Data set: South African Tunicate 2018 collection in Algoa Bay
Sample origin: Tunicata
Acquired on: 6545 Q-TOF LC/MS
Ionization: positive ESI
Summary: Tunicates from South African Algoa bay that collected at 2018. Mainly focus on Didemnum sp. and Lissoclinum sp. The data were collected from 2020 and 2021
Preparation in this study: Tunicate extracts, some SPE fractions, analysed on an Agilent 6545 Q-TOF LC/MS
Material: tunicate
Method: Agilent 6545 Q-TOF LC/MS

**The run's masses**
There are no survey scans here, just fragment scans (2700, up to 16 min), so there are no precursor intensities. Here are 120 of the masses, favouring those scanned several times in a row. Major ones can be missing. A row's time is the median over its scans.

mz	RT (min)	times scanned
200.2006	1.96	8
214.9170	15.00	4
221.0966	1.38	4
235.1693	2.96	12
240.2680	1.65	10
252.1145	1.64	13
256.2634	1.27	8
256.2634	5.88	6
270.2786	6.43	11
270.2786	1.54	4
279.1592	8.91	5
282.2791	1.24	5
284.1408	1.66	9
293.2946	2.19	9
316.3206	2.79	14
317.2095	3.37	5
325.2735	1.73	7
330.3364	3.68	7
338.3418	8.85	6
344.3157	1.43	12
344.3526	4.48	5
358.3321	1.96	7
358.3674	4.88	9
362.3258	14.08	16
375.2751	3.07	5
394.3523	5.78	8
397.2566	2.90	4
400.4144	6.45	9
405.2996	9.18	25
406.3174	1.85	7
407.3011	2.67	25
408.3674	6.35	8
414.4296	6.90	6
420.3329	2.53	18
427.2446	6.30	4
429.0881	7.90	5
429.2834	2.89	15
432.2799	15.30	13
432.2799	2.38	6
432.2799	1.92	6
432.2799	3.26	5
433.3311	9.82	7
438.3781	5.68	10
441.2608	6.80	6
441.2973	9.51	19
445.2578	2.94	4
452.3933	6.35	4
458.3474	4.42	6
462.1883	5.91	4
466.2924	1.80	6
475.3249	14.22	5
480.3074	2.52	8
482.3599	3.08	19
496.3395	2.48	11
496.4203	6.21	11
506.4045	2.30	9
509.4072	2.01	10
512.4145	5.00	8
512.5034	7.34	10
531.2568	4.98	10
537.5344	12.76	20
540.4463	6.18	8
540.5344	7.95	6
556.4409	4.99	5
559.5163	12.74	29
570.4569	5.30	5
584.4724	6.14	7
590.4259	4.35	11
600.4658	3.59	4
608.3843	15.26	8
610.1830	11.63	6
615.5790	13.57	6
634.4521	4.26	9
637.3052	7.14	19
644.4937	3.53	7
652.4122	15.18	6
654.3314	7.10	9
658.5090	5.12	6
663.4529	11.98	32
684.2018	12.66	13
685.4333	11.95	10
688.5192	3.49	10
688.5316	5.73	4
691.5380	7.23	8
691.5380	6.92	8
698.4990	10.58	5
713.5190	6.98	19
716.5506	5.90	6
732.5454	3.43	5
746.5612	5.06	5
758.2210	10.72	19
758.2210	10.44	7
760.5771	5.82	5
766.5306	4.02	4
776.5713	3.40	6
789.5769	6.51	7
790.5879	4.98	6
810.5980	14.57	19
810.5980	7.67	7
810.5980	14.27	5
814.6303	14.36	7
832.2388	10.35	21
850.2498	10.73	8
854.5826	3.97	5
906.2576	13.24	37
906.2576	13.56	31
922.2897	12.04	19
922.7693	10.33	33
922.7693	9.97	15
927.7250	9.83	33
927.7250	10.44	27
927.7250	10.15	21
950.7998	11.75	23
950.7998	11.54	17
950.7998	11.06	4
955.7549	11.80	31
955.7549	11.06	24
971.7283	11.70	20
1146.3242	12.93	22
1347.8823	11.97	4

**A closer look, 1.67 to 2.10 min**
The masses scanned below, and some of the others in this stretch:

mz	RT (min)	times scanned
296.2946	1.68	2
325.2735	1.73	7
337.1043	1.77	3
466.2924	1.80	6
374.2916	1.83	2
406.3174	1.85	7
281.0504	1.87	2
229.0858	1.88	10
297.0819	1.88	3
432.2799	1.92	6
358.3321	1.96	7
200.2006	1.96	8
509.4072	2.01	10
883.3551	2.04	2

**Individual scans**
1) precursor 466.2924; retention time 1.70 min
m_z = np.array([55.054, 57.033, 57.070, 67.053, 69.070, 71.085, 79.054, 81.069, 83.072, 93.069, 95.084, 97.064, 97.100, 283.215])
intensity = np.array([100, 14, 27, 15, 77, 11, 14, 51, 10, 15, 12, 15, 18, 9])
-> Tentative composition C22H45NO7P+. Class: Glycerophospholipids. This scan alone may not settle the call.
Peak formulas, by exact mass:
  55.054 = C4H7+
  57.033 = C3H5O+
  57.070 = C4H9+
  67.053 = C5H7+
  69.070 = C5H9+
  71.085 = C5H11+
  79.054 = C6H7+
  81.069 = C6H9+
  93.069 = C7H9+
  97.100 = C7H13+

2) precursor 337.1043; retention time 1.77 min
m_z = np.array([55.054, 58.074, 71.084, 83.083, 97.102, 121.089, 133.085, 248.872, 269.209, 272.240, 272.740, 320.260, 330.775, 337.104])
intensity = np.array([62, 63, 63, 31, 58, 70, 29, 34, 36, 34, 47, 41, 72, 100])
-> Tentative composition C18H18NaO5+. This scan alone may not settle the call. Some main peaks are unassigned, so the spectrum may be mixed.

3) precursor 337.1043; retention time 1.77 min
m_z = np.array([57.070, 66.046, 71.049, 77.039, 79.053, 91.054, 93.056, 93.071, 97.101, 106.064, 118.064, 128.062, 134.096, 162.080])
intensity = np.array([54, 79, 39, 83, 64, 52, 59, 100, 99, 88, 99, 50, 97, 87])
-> Tentative composition C18H18NaO5+. This scan alone may not settle the call.

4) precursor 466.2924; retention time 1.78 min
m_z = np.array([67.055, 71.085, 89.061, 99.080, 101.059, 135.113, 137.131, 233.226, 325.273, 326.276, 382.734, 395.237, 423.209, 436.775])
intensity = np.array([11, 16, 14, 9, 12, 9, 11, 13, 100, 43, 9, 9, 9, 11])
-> Composition C22H45NO7P+; not identified further. Class: Glycerophospholipids.
Peak formulas, by exact mass:
  71.085 = C5H11+
  99.080 = C6H11O+
  101.059 = C5H9O2+
  233.226 = C17H29+
  325.273 = C20H37O3+

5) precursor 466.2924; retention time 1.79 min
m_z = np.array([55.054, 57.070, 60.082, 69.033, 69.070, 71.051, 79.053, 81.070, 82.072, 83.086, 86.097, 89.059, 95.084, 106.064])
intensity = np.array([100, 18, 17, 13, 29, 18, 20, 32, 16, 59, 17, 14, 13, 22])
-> Tentatively the lipid LPE 17:1 (C22H44NO7P, [M+H]+). This scan alone may not settle the call.
Peak formulas, by exact mass:
  55.054 = C4H7+
  57.070 = C4H9+
  69.033 = C4H5O+
  69.070 = C5H9+
  81.070 = C6H9+
  83.086 = C6H11+
  86.097 = C5H12N+
  89.059 = C4H9O2+

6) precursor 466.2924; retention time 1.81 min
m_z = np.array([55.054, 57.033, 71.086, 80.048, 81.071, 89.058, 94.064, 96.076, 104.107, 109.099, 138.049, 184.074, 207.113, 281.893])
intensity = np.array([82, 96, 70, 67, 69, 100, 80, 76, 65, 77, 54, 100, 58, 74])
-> LPC 14:1, C22H44NO7P, [M+H]+; lysophosphatidylcholine by its class-specific fragments.
Peak formulas, by exact mass:
  55.054 = C4H7+
  57.033 = C3H5O+
  71.086 = C5H11+
  81.071 = C6H9+
  94.064 = C6H8N+
  104.107 = C5H14NO+

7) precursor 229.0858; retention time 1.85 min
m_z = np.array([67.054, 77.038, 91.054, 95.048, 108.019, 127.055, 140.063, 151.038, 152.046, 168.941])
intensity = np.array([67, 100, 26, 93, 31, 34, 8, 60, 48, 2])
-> Ion C14H13O3+, likely [M+H]+ of C14H12O3; structure open. Class: Benzene and substituted derivatives.
Chance of each structure for C14H12O3 [M+H]+:
  0.45 oxybenzone, COc1ccc(C(=O)c2ccccc2)c(O)c1
  0.55 none of these
Peak formulas, by exact mass:
  67.054 = C5H7+
  77.038 = C6H5+
  91.054 = C7H7+
  127.055 = C10H7+
  151.038 = C8H7O3+ (C6H6 lost)
  152.046 = C8H8O3+•

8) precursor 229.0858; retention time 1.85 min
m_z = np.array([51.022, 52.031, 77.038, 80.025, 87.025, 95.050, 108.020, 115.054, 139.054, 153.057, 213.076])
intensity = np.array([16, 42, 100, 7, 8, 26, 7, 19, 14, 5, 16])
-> Composition C14H13O3+; not identified further. Class: Benzene and substituted derivatives.
Peak formulas, by exact mass:
  51.022 = C4H3+
  77.038 = C6H5+
  95.050 = C6H7O+
  115.054 = C9H7+
  139.054 = C11H7+ (C3H6O3 lost)

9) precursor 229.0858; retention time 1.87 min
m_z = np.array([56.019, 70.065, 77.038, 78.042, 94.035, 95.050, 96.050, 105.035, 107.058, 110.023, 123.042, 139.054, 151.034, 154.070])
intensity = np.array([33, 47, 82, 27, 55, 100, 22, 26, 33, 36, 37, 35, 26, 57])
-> Small ions: 95.050 C6H7O+, 77.038 C6H5+, 70.065 C4H8N+. Possible markers: 70.065 (proline immonium).

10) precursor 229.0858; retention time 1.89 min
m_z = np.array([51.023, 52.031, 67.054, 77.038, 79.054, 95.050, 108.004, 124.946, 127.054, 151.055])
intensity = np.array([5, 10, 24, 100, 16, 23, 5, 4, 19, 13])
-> Composition C14H13O3+; not identified further. Class: Benzene and substituted derivatives.
Peak formulas, by exact mass:
  51.023 = C4H3+
  67.054 = C5H7+
  77.038 = C6H5+
  79.054 = C6H7+
  95.050 = C6H7O+
  127.054 = C10H7+

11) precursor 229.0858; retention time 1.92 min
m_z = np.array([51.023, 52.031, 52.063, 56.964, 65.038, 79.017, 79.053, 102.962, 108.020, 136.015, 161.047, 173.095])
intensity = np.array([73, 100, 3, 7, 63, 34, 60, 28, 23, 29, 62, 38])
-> Composition C14H13O3+; not identified further.
Chance of each structure for C14H12O3 [M+H]+:
  0.39 o-Tolyl salicylate, Cc1ccccc1OC(=O)c1ccccc1O
  0.61 none of these
Peak formulas, by exact mass:
  51.023 = C4H3+
  65.038 = C5H5+
  108.020 = C6H4O2+•
  136.015 = C7H4O3+•
  173.095 = C12H13O+ (C2O2 lost)

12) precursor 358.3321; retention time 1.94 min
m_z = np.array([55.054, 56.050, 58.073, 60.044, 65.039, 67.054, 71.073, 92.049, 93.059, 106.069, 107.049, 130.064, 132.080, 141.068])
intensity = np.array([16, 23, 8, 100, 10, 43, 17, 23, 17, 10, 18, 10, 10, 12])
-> Composition C21H44NO3+; not identified further.
Peak formulas, by exact mass:
  55.054 = C4H7+
  56.050 = C3H6N+
  60.044 = C2H6NO+
  65.039 = C5H5+
  67.054 = C5H7+
  92.049 = C6H6N+
  107.049 = C7H7O+

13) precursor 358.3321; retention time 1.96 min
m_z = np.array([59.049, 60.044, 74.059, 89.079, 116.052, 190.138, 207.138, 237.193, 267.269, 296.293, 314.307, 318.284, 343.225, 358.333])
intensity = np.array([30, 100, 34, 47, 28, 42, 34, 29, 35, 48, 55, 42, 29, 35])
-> Tentative composition C21H44NO3+. Some main peaks are unassigned, so the spectrum may be mixed.

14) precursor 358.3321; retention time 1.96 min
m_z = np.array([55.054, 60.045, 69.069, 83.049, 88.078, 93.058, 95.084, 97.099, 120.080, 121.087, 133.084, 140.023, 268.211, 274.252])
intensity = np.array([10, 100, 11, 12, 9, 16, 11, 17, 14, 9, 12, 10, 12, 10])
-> Composition C21H44NO3+; not identified further.
Peak formulas, by exact mass:
  55.054 = C4H7+
  60.045 = C2H6NO+
  83.049 = C5H7O+
  93.058 = C6H7N+•
  121.087 = C5H13O3+
  274.252 = C19H32N+

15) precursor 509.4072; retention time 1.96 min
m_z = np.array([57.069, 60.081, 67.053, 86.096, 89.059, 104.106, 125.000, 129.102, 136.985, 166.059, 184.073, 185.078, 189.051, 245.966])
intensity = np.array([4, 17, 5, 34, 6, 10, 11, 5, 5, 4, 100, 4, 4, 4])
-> Tentative composition C26H58N2O5P+. Another ion of the same compound would help confirm this.
Peak formulas, by exact mass:
  60.081 = C3H10N+
  67.053 = C5H7+
  86.096 = C5H12N+
  125.000 = C2H6O4P+
  129.102 = C6H13N2O+

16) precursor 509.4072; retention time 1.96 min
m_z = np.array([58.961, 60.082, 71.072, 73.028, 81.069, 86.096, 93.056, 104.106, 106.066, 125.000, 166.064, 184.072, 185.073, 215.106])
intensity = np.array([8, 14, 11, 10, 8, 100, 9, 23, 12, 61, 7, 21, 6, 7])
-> Tentative composition C26H58N2O5P+. Another ion of the same compound would help confirm this.
Peak formulas, by exact mass:
  60.082 = C3H10N+
  73.028 = C3H5O2+
  86.096 = C5H12N+
  104.106 = C5H14NO+
  106.066 = C7H8N+
  125.000 = C2H6O4P+

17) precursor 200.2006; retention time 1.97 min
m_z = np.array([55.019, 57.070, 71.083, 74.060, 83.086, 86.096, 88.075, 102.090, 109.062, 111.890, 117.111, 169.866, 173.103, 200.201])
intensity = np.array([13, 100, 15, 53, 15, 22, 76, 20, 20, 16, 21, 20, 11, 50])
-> Ion C12H26NO+, likely [M+H]+ of C12H25NO; structure open.
Chance of each structure for C12H25NO [M+H]+:
  0.46 Dodecanamide, CCCCCCCCCCCC(N)=O
  0.54 none of these
Peak formulas, by exact mass:
  57.070 = C4H9+
  74.060 = C3H8NO+
  83.086 = C6H11+
  86.096 = C5H12N+
  88.075 = C4H10NO+
  102.090 = C5H12NO+ (C7H14 lost)
  200.201 = C12H26NO+ precursor

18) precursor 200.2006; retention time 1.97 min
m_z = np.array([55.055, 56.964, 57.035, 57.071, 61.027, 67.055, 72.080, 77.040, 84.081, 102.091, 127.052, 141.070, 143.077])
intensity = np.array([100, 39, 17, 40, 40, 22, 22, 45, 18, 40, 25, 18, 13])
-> Ion C12H26NO+, likely [M+H]+ of C12H25NO; structure open.

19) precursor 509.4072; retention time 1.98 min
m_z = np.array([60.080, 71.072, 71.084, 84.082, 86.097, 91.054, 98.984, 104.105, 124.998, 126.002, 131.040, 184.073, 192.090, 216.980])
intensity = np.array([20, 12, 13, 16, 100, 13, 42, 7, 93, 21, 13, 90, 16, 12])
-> Tentative composition C26H58N2O5P+. Another ion of the same compound would help confirm this.
Peak formulas, by exact mass:
  60.080 = C3H10N+
  84.082 = C5H10N+
  86.097 = C5H12N+
  91.054 = C7H7+
  98.984 = H4O4P+

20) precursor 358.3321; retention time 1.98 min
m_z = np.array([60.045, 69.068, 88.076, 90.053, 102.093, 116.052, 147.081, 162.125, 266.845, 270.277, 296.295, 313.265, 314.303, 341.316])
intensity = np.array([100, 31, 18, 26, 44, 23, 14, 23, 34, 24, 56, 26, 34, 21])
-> Tentative composition C21H44NO3+.

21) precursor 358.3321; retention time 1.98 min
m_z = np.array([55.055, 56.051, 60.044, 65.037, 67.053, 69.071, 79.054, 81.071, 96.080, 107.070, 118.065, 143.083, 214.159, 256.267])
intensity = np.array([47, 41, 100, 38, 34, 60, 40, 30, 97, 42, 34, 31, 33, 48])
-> Composition C21H44NO3+; not identified further.

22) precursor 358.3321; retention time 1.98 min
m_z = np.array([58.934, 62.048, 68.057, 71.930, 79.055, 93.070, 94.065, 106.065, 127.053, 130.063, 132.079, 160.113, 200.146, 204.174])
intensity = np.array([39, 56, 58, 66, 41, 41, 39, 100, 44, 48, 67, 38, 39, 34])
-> Tentative composition C21H44NO3+. This scan alone may not settle the call.

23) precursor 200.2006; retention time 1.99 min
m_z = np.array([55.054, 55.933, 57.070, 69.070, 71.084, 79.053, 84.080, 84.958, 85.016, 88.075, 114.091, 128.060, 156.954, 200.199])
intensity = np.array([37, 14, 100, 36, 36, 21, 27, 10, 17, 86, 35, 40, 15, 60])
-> Small ions: 114.091 C6H12NO+, 88.075 C4H10NO+, 84.080 C5H10N+, 69.070 C5H9+, 57.070 C4H9+, 55.054 C4H7+. Possible markers: 84.080 (lysine or pipecolate immonium).

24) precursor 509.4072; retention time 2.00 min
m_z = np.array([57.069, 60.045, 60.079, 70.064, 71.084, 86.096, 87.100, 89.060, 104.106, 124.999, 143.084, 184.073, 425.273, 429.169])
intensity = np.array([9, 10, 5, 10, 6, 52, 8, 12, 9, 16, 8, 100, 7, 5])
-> Ion C26H58N2O5P+, likely [M+H]+ of C26H57N2O5P; structure open. Another ion of the same compound would help confirm this.
Peak formulas, by exact mass:
  57.069 = C4H9+
  60.045 = C2H6NO+
  70.064 = C4H8N+
  86.096 = C5H12N+

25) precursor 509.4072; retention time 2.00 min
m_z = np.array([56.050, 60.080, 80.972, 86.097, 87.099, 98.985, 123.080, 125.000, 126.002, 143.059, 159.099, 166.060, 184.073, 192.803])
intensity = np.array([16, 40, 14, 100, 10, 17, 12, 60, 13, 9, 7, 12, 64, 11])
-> Tentative composition C26H58N2O5P+. Another ion of the same compound would help confirm this.
Peak formulas, by exact mass:
  56.050 = C3H6N+
  60.080 = C3H10N+
  86.097 = C5H12N+
  98.985 = H4O4P+
  123.080 = C8H11O+
  125.000 = C2H6O4P+
  143.059 = C2H12N2O3P+

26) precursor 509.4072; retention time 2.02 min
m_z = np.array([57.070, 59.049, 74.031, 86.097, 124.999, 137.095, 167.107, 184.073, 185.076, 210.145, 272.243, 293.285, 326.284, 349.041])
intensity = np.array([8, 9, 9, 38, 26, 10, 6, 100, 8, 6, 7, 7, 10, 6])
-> Tentative composition C26H58N2O5P+. Another ion of the same compound would help confirm this.
Peak formulas, by exact mass:
  57.070 = C4H9+
  59.049 = C3H7O+
  86.097 = C5H12N+
  124.999 = C2H6O4P+
  137.095 = C9H13O+
  167.107 = C10H15O2+

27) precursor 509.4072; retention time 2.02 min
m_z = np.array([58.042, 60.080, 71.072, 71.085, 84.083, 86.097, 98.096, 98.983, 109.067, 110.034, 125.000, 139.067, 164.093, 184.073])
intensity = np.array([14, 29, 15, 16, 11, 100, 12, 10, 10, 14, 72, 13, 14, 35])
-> Tentative composition C26H58N2O5P+. Another ion of the same compound would help confirm this.
Peak formulas, by exact mass:
  60.080 = C3H10N+
  71.085 = C5H11+
  86.097 = C5H12N+
  98.096 = C6H12N+
  125.000 = C2H6O4P+

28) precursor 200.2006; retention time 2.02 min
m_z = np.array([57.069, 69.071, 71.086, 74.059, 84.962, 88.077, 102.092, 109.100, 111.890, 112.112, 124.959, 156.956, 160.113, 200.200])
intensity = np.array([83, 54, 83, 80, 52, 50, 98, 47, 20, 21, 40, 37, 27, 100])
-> Ion C12H26NO+, likely [M+H]+ of C12H25NO; structure open.

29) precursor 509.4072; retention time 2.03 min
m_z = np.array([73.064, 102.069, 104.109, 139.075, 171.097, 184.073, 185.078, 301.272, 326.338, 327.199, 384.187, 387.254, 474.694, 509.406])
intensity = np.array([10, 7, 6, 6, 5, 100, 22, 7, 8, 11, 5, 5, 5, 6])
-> Tentative composition C26H58N2O5P+. Another ion of the same compound would help confirm this.
Peak formulas, by exact mass:
  73.064 = C4H9O+
  139.075 = C8H11O2+
  509.406 = C26H58N2O5P+ precursor

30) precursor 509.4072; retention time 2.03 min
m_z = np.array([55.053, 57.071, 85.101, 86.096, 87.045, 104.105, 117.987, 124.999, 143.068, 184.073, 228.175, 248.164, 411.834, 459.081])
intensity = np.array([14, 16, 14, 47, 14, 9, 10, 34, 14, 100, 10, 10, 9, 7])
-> Tentative composition C26H58N2O5P+. Another ion of the same compound would help confirm this.
Peak formulas, by exact mass:
  85.101 = C6H13+
  86.096 = C5H12N+
  87.045 = C4H7O2+
  228.175 = C16H22N+
  248.164 = C15H22NO2+

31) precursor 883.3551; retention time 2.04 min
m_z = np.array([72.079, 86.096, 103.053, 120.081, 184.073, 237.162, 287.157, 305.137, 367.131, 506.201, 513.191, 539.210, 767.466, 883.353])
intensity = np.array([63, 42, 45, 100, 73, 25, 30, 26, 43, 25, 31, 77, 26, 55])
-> Small ions: 120.081 C8H10N+, 86.096 C5H12N+. Possible markers: 120.081 (phenylalanine immonium).

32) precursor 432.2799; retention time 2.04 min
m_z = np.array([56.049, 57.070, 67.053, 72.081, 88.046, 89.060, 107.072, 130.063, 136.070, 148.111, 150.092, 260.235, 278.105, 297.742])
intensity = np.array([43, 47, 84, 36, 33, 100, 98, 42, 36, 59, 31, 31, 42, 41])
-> Tentative composition C18H42NO10+. This scan alone may not settle the call.
Peak formulas, by exact mass:
  56.049 = C3H6N+
  57.070 = C4H9+
  67.053 = C5H7+
  72.081 = C4H10N+
  89.060 = C4H9O2+
  107.072 = C7H9N+•
  150.092 = C9H12NO+

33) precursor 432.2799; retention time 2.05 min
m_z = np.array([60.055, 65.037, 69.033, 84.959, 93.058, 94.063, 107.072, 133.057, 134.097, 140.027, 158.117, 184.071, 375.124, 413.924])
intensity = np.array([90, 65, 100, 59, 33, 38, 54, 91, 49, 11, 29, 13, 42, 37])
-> Composition C18H42NO10+; not identified further. This scan alone may not settle the call. Some main peaks are unassigned, so the spectrum may be mixed.

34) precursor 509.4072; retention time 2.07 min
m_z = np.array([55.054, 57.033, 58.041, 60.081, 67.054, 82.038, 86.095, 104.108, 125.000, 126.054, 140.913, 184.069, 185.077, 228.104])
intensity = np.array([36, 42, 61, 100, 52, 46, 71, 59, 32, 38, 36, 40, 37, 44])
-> Tentative composition C26H58N2O5P+. This scan alone may not settle the call.

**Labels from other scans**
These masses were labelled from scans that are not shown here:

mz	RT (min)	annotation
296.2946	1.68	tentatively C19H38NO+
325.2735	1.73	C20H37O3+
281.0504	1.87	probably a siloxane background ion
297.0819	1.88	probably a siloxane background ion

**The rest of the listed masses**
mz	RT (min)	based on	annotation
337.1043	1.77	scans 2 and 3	tentatively C18H18NaO5+ (the spectrum may be mixed)
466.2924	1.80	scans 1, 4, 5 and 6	LPC 14:1, C22H44NO7P [M+H]+
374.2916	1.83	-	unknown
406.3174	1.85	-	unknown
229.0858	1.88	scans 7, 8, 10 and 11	probably C14H12O3 [M+H]+
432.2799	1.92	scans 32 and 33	tentatively C18H42NO10+
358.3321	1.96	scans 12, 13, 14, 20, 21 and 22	C21H44NO3+
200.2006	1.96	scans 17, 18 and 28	probably C12H25NO [M+H]+
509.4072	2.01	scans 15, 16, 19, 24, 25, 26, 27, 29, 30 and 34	probably C26H57N2O5P [M+H]+
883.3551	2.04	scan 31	unknown